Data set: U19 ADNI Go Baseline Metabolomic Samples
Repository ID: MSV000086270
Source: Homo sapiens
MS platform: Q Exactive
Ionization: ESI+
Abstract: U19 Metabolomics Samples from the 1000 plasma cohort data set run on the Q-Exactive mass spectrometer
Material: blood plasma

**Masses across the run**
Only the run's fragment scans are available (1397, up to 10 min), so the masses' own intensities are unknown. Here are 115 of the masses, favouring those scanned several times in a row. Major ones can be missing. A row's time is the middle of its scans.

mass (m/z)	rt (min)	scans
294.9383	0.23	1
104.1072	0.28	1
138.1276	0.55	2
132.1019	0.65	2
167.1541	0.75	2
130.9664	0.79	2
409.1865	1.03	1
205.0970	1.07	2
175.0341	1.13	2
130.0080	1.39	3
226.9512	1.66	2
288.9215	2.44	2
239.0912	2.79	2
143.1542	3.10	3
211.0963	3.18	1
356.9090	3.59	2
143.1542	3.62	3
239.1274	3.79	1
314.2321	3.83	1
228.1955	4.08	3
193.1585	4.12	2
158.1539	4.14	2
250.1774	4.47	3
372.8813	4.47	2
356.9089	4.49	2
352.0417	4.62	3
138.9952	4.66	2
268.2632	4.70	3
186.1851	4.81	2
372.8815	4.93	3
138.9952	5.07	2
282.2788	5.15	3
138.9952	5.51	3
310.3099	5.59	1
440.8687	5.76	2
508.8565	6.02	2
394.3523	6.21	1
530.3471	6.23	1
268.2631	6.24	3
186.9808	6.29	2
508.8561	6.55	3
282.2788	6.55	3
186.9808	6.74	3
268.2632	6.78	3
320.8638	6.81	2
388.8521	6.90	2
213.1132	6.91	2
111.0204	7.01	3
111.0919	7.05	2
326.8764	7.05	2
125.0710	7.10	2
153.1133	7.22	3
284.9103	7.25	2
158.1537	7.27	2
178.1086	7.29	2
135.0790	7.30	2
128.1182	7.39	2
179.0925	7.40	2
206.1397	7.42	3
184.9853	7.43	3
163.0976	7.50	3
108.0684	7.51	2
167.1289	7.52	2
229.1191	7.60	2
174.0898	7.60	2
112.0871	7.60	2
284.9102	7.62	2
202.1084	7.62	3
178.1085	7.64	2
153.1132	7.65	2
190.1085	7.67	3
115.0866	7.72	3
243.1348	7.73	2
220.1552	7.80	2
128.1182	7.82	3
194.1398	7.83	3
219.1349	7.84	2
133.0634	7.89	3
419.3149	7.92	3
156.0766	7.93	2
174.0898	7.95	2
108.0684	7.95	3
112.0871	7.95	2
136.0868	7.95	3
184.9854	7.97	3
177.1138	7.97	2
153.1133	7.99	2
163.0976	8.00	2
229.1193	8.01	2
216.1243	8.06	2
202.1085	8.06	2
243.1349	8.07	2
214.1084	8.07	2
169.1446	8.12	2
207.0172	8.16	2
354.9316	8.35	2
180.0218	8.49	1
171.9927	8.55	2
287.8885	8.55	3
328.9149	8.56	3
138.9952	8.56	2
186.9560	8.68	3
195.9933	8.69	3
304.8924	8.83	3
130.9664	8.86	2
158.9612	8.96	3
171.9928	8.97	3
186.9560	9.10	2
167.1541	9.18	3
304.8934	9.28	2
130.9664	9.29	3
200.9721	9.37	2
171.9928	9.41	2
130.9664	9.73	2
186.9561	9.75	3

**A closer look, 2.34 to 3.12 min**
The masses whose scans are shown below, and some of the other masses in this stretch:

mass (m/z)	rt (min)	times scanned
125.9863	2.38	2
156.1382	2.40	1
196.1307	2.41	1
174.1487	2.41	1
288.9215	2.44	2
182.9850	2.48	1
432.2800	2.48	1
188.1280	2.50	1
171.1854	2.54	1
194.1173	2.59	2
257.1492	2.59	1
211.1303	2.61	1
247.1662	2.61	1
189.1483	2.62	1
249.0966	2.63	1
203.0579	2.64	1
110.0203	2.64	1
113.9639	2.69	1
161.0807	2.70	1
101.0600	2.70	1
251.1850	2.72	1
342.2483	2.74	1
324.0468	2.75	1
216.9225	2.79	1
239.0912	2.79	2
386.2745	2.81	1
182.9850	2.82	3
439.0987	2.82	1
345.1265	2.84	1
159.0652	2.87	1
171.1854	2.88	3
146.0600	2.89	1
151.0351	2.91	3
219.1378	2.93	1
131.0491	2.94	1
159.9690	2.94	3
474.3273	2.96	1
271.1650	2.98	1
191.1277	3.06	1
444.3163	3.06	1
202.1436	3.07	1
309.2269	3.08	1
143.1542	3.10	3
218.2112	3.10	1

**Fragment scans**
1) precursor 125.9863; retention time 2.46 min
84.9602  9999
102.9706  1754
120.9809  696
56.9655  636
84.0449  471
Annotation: Probably not a sample metabolite as such: calcium adduct ion, CaC3H4NO2+. (p = 0.65)

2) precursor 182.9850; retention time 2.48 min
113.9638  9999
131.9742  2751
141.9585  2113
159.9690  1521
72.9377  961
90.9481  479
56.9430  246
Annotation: Likely inorganic or metal-containing ion. (p = 0.80)

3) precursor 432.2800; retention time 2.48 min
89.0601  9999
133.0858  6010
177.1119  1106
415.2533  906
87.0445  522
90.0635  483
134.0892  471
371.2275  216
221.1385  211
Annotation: Likely Nonaethylene glycol, OCCOCCOCCOCCOCCOCCOCCOCCOCCO (C18H38O10, [M+NH4]+). (p = 0.88). Class: Organooxygen compounds.
Candidates for C18H38O10 [M+NH4]+, with the chance of each:
  Nonaethylene glycol, OCCOCCOCCOCCOCCOCCOCCOCCOCCO: 0.88
  not listed: 0.12
Assigned peaks:
  415.2533 C18H39O10+
  177.1119 C8H17O4+ (piece *CCOCCOCCOCCO)
  133.0858 C6H13O3+ (piece *CCOCCOCCO)
  89.0601 C4H9O2+ (piece *CCOCCO)
  87.0445 C4H7O2+

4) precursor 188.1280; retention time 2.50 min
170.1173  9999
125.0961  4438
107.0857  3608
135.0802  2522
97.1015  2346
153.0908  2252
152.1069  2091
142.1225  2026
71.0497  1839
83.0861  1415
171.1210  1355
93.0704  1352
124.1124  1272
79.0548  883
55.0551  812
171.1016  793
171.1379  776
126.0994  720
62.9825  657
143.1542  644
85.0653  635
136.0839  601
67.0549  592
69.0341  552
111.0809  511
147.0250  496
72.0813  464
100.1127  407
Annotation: [M+H]+ of C9H17NO3; best candidate, uncertain: 9-amino-9-oxononanoic acid, NC(=O)CCCCCCCC(=O)O. (p = 0.51). Class: Fatty Acyls.
Candidates for C9H17NO3 [M+H]+, with the chance of each:
  9-amino-9-oxononanoic acid, NC(=O)CCCCCCCC(=O)O: 0.51
  8-amino-7-oxononanoic acid, CC(N)C(=O)CCCCCC(=O)O: 0.07
  8-amino-2-methyl-8-oxooctanoic acid, CC(CCCCCC(N)=O)C(=O)O: 0.05
  not listed: 0.37
Assigned peaks:
  171.1016 C9H15O3+
  170.1173 C9H16NO2+
  153.0908 C9H13O2+
  152.1069 C9H14NO+
  142.1225 C8H16NO+
  135.0802 C9H11O+
  125.0961 C8H13O+
  124.1124 C8H14N+
  111.0809 C7H11O+
  107.0857 C8H11+
  100.1127 C6H14N+
  97.1015 C7H13+
  93.0704 C7H9+
  85.0653 C5H9O+
  83.0861 C6H11+
  79.0548 C6H7+
  72.0813 C4H10N+
  71.0497 C4H7O+
  69.0341 C4H5O+
  67.0549 C5H7+
  55.0551 C4H7+

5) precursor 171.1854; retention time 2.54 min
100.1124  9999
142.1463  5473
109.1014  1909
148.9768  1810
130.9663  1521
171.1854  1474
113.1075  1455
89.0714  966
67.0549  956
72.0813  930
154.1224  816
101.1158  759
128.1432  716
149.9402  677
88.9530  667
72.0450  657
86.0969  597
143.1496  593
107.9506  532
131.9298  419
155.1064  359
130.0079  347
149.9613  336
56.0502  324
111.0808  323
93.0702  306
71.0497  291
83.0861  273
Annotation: C10H23N2+; most likely C10H22N2 as [M+H]+. No structure assigned. (p = 0.86).
Assigned peaks:
  171.1854 precursor
  128.1432 C8H18N+
  113.1075 C6H13N2+
  100.1124 C6H14N+
  86.0969 C5H12N+
  72.0813 C4H10N+
  67.0549 C5H7+

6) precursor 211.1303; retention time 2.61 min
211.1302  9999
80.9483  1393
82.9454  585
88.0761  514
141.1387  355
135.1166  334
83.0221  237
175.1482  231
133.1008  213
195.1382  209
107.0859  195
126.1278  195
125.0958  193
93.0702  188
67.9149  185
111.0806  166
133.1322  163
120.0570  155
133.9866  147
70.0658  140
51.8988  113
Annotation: Small ions: 141.1387 C8H17N2+, 88.0761 C4H10NO+.

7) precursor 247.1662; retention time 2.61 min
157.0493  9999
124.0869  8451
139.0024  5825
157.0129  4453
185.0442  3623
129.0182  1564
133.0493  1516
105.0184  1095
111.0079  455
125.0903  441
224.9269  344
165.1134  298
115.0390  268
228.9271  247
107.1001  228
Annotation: Ion formula probably C12H19N6+. A better scan would help confirm this. Some main peaks are unassigned, so the spectrum may be mixed.

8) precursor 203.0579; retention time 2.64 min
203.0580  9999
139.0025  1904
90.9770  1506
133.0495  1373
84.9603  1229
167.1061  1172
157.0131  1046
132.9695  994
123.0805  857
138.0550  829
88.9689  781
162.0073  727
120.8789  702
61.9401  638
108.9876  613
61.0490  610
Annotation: Ion formula probably C9H12KN2O+. This ion alone may not settle the call.

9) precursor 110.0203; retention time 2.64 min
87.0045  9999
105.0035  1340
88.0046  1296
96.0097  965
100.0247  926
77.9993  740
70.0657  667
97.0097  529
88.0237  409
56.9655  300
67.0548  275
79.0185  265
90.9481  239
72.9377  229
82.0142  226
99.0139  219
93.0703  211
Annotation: Likely inorganic or metal-containing ion. (p = 0.91)

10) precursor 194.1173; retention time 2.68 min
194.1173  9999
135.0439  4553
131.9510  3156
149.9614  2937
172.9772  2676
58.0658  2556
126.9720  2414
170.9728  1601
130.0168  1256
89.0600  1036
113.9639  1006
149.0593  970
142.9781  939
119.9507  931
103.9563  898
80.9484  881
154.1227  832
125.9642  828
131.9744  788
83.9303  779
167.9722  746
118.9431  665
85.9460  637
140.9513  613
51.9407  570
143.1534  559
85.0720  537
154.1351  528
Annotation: Ion formula C11H16NO2+; adduct and structure open. A better scan would help confirm this.

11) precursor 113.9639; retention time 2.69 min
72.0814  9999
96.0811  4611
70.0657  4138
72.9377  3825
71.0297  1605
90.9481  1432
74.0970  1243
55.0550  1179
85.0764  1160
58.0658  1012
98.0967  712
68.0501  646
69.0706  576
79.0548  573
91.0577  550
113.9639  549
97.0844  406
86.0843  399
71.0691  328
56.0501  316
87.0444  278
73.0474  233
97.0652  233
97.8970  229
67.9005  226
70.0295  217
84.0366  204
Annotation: Unassigned.

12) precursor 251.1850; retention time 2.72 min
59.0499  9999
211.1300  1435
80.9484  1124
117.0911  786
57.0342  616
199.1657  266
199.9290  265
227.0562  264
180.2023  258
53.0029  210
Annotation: [M+H]+ of C12H26O5; best candidate, uncertain: Tetrapropylene glycol, CC(O)COC(C)COC(C)COC(C)CO. (p = 0.51). Class: Organooxygen compounds.
Candidates for C12H26O5 [M+H]+, with the chance of each:
  Tetrapropylene glycol, CC(O)COC(C)COC(C)COC(C)CO: 0.51
  CC(O)COC(C)COCC(C)OCC(C)O: 0.05
  1-[2-[2-(2-hydroxypropoxy)propoxy]propoxy]propan-2-ol, CC(O)COCC(C)OCC(C)OCC(C)O: 0.05
  CC(O)COCC(C)OC(C)COCC(C)O: 0.05
  not listed: 0.34
Assigned peaks:
  117.0911 C6H13O2+
  59.0499 C3H7O+
  57.0342 C3H5O+

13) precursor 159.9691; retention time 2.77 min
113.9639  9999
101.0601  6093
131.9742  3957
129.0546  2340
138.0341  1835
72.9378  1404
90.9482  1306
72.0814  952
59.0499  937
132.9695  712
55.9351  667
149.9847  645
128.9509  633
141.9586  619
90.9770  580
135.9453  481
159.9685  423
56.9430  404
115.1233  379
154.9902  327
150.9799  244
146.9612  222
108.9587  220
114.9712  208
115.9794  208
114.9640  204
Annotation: Likely inorganic or metal-containing ion. (p = 0.80)

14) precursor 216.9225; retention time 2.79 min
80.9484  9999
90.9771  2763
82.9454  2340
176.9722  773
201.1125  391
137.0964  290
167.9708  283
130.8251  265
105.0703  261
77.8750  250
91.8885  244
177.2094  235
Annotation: Probably not a sample metabolite as such: salt cluster ion, C2O2ClF3Na3+. (p = 0.97)

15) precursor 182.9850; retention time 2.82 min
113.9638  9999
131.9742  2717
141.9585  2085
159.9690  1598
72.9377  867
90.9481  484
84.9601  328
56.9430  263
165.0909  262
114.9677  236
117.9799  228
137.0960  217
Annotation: Likely inorganic or metal-containing ion. (p = 0.80)

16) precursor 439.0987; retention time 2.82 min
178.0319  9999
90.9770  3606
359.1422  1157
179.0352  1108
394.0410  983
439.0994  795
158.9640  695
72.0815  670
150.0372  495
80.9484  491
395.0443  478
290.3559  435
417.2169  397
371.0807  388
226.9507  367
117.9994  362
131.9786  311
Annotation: C19H23N2O6S2+; most likely C19H22N2O6S2 as [M+H]+. No structure assigned. (p = 0.79). Class: Benzothiazepines.
Candidates for C19H22N2O6S2 [M+H]+, with the chance of each:
  CN(C)CCN1C(=O)C(OS(=O)(=O)O)C(c2ccc(O)cc2)Sc2ccccc21 (in silico): 0.13
  CN(C)CCN1C(=O)C(O)C(c2ccc(OS(=O)(=O)O)cc2)Sc2ccccc21 (in silico): 0.05
  not listed: 0.82
Assigned peaks:
  439.0994 precursor
  394.0410 C17H16NO6S2+
  359.1422 C19H23N2O3S+
  178.0319 C9H8NOS+
  150.0372 C8H8NS+
  72.0815 C4H10N+

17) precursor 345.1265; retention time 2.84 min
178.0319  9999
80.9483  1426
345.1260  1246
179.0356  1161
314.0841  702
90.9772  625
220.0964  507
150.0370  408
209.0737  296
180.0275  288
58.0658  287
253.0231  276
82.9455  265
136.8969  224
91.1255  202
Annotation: Likely CNCCN1C(=O)C(O)C(c2ccc(O)cc2)Sc2ccccc21 (C18H20N2O3S, [M+H]+). (p = 0.71). Class: Benzothiazepines.
Candidates for C18H20N2O3S [M+H]+, with the chance of each:
  CNCCN1C(=O)C(O)C(c2ccc(O)cc2)Sc2ccccc21: 0.71
  not listed: 0.29
Assigned peaks:
  345.1260 precursor
  314.0841 C17H16NO3S+
  220.0964 C12H14NO3+
  178.0319 C9H8NOS+
  150.0370 C8H8NS+

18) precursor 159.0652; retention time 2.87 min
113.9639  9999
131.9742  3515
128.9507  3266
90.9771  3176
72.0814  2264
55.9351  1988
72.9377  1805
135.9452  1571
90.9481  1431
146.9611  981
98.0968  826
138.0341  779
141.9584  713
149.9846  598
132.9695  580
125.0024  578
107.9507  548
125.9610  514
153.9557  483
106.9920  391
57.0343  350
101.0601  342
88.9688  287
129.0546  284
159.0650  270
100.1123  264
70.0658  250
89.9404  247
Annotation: Ion formula probably C7H11O4+. May be an in-source fragment. Some main peaks are unassigned, so the spectrum may be mixed.

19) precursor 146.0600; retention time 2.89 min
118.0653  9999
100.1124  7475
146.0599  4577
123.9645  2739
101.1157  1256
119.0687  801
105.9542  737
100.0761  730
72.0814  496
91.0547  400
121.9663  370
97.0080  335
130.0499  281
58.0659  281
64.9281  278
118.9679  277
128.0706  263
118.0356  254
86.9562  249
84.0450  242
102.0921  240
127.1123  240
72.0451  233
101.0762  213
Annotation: Ion formula C9H8NO+; adduct and structure open.

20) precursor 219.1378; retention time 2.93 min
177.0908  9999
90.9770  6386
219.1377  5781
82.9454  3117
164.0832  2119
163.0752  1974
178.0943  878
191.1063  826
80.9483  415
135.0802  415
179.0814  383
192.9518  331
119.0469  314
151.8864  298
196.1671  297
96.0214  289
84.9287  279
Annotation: C14H19O2+; most likely C14H18O2 as [M+H]+. No structure assigned. (p = 0.73).
Candidates for C14H18O2 [M+H]+, with the chance of each:
  2,2,7,7-tetramethyl-3,6-dihydrofuro[3,2-g][1]benzofuran, CC1(C)Cc2ccc3c(c2O1)OC(C)(C)C3: 0.37
  2,2-dimethyl-7-(2-methylprop-2-enoxy)-3H-1-benzofuran, C=C(C)COc1cccc2c1OC(C)(C)C2: 0.16
  3,8-dimethyl-2,3,4,7,8,9-hexahydropyrano[2,3-g]chromene, CC1COc2cc3c(cc2C1)OCC(C)C3: 0.06
  not listed: 0.41
Assigned peaks:
  219.1377 precursor
  191.1063 C12H15O2+
  177.0908 C11H13O2+
  164.0832 C10H12O2+•
  163.0752 C10H11O2+
  135.0802 C9H11O+

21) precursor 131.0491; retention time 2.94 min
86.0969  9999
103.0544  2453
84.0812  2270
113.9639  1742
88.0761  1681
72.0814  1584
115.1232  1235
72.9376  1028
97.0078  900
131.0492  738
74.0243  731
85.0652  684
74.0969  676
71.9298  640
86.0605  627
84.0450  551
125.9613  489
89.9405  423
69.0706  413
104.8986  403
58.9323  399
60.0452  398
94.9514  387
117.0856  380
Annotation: Losses from the precursor: CO to 103.0544. Small ions: 103.0544 C8H7+, 84.0812 C5H10N+.

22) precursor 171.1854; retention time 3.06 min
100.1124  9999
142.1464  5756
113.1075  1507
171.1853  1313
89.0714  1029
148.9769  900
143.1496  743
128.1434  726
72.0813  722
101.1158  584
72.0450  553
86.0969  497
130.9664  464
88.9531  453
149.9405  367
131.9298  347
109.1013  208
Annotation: C10H23N2+; most likely C10H22N2 as [M+H]+. No structure assigned. (p = 0.89).
Candidates for C10H22N2 [M+H]+, with the chance of each:
  N,N,N',N'-tetraethylethene-1,2-diamine, CCN(C=CN(CC)CC)CC: 0.17
  not listed: 0.83
Assigned peaks:
  171.1853 precursor
  128.1434 C8H18N+
  113.1075 C6H13N2+
  100.1124 C6H14N+
  86.0969 C5H12N+
  72.0813 C4H10N+

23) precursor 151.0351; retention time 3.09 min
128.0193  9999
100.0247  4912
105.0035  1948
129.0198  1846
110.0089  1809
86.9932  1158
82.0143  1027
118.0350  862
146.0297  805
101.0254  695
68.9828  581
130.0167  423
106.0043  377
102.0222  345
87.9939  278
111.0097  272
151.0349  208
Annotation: Probably not a sample metabolite as such: magnesium adduct ion, MgC5H7N2O2+. (p = 0.79)

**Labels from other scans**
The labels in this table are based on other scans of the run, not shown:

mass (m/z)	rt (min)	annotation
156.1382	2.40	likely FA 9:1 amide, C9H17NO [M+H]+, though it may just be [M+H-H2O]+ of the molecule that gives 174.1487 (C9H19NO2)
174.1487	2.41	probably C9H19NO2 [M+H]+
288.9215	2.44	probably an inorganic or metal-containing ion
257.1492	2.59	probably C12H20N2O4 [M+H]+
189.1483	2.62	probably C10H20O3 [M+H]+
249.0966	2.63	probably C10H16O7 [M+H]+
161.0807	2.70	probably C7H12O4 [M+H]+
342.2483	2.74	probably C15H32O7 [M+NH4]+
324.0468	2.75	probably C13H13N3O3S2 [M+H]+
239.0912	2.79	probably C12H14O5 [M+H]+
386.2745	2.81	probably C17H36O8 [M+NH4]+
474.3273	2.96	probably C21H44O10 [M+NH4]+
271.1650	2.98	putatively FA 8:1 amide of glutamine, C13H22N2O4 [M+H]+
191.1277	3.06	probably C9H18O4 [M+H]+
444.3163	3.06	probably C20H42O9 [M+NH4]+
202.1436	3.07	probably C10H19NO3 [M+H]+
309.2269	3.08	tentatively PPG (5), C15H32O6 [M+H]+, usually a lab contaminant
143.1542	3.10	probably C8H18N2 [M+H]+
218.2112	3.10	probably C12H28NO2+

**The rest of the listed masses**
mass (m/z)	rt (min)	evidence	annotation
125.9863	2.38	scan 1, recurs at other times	probably a calcium adduct ion (perhaps background, or a peak's tail)
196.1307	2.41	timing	probably [M+Na]+ of the molecule that gives 174.1487 (C9H19NO2)
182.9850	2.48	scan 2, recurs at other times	probably an inorganic or metal-containing ion (perhaps background, or a peak's tail)
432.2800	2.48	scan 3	likely Nonaethylene glycol, C18H38O10 [M+NH4]+, usually a lab contaminant
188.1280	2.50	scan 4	tentatively 9-amino-9-oxononanoic acid, C9H17NO3 [M+H]+
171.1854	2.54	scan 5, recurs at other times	probably C10H22N2 [M+H]+ (perhaps background, or a peak's tail)
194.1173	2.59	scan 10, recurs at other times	probably C11H16NO2+ (perhaps background, or a peak's tail)
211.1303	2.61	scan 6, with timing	probably [M+Na]+ of the molecule that gives 189.1483 (C10H20O3)
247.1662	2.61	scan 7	tentatively C12H19N6+ (the spectrum may be mixed)
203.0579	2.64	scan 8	tentatively C9H12KN2O+
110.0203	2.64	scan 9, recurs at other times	probably an inorganic or metal-containing ion (perhaps background, or a peak's tail)
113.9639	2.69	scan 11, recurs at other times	unknown (perhaps background, or a peak's tail)
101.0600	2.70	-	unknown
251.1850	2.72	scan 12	tentatively Tetrapropylene glycol, C12H26O5 [M+H]+, usually a lab contaminant
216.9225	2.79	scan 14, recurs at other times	probably a salt cluster ion (perhaps background, or a peak's tail)
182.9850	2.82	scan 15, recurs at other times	probably an inorganic or metal-containing ion (perhaps background, or a peak's tail)
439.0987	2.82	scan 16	probably C19H22N2O6S2 [M+H]+
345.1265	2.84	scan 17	likely CNCCN1C(=O)C(O)C(c2ccc(O)cc2)Sc2ccccc21, C18H20N2O3S [M+H]+
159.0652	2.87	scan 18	tentatively C7H11O4+ (the spectrum may be mixed)
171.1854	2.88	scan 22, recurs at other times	probably C10H22N2 [M+H]+ (perhaps background, or a peak's tail)
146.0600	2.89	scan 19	probably C9H8NO+
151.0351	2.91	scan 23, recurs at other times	probably a magnesium adduct ion (perhaps background, or a peak's tail)
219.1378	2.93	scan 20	probably C14H18O2 [M+H]+
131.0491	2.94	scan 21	unknown
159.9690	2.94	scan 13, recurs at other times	probably an inorganic or metal-containing ion (perhaps background, or a peak's tail)

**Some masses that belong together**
- At 2.41 min, 2 masses probably come from one molecule, C9H19NO2: 174.1487 [M+H]+ and 196.1307 [M+Na]+.
- At 2.62 min, 2 masses probably come from one molecule, C10H20O3: 189.1483 [M+H]+ and 211.1303 [M+Na]+.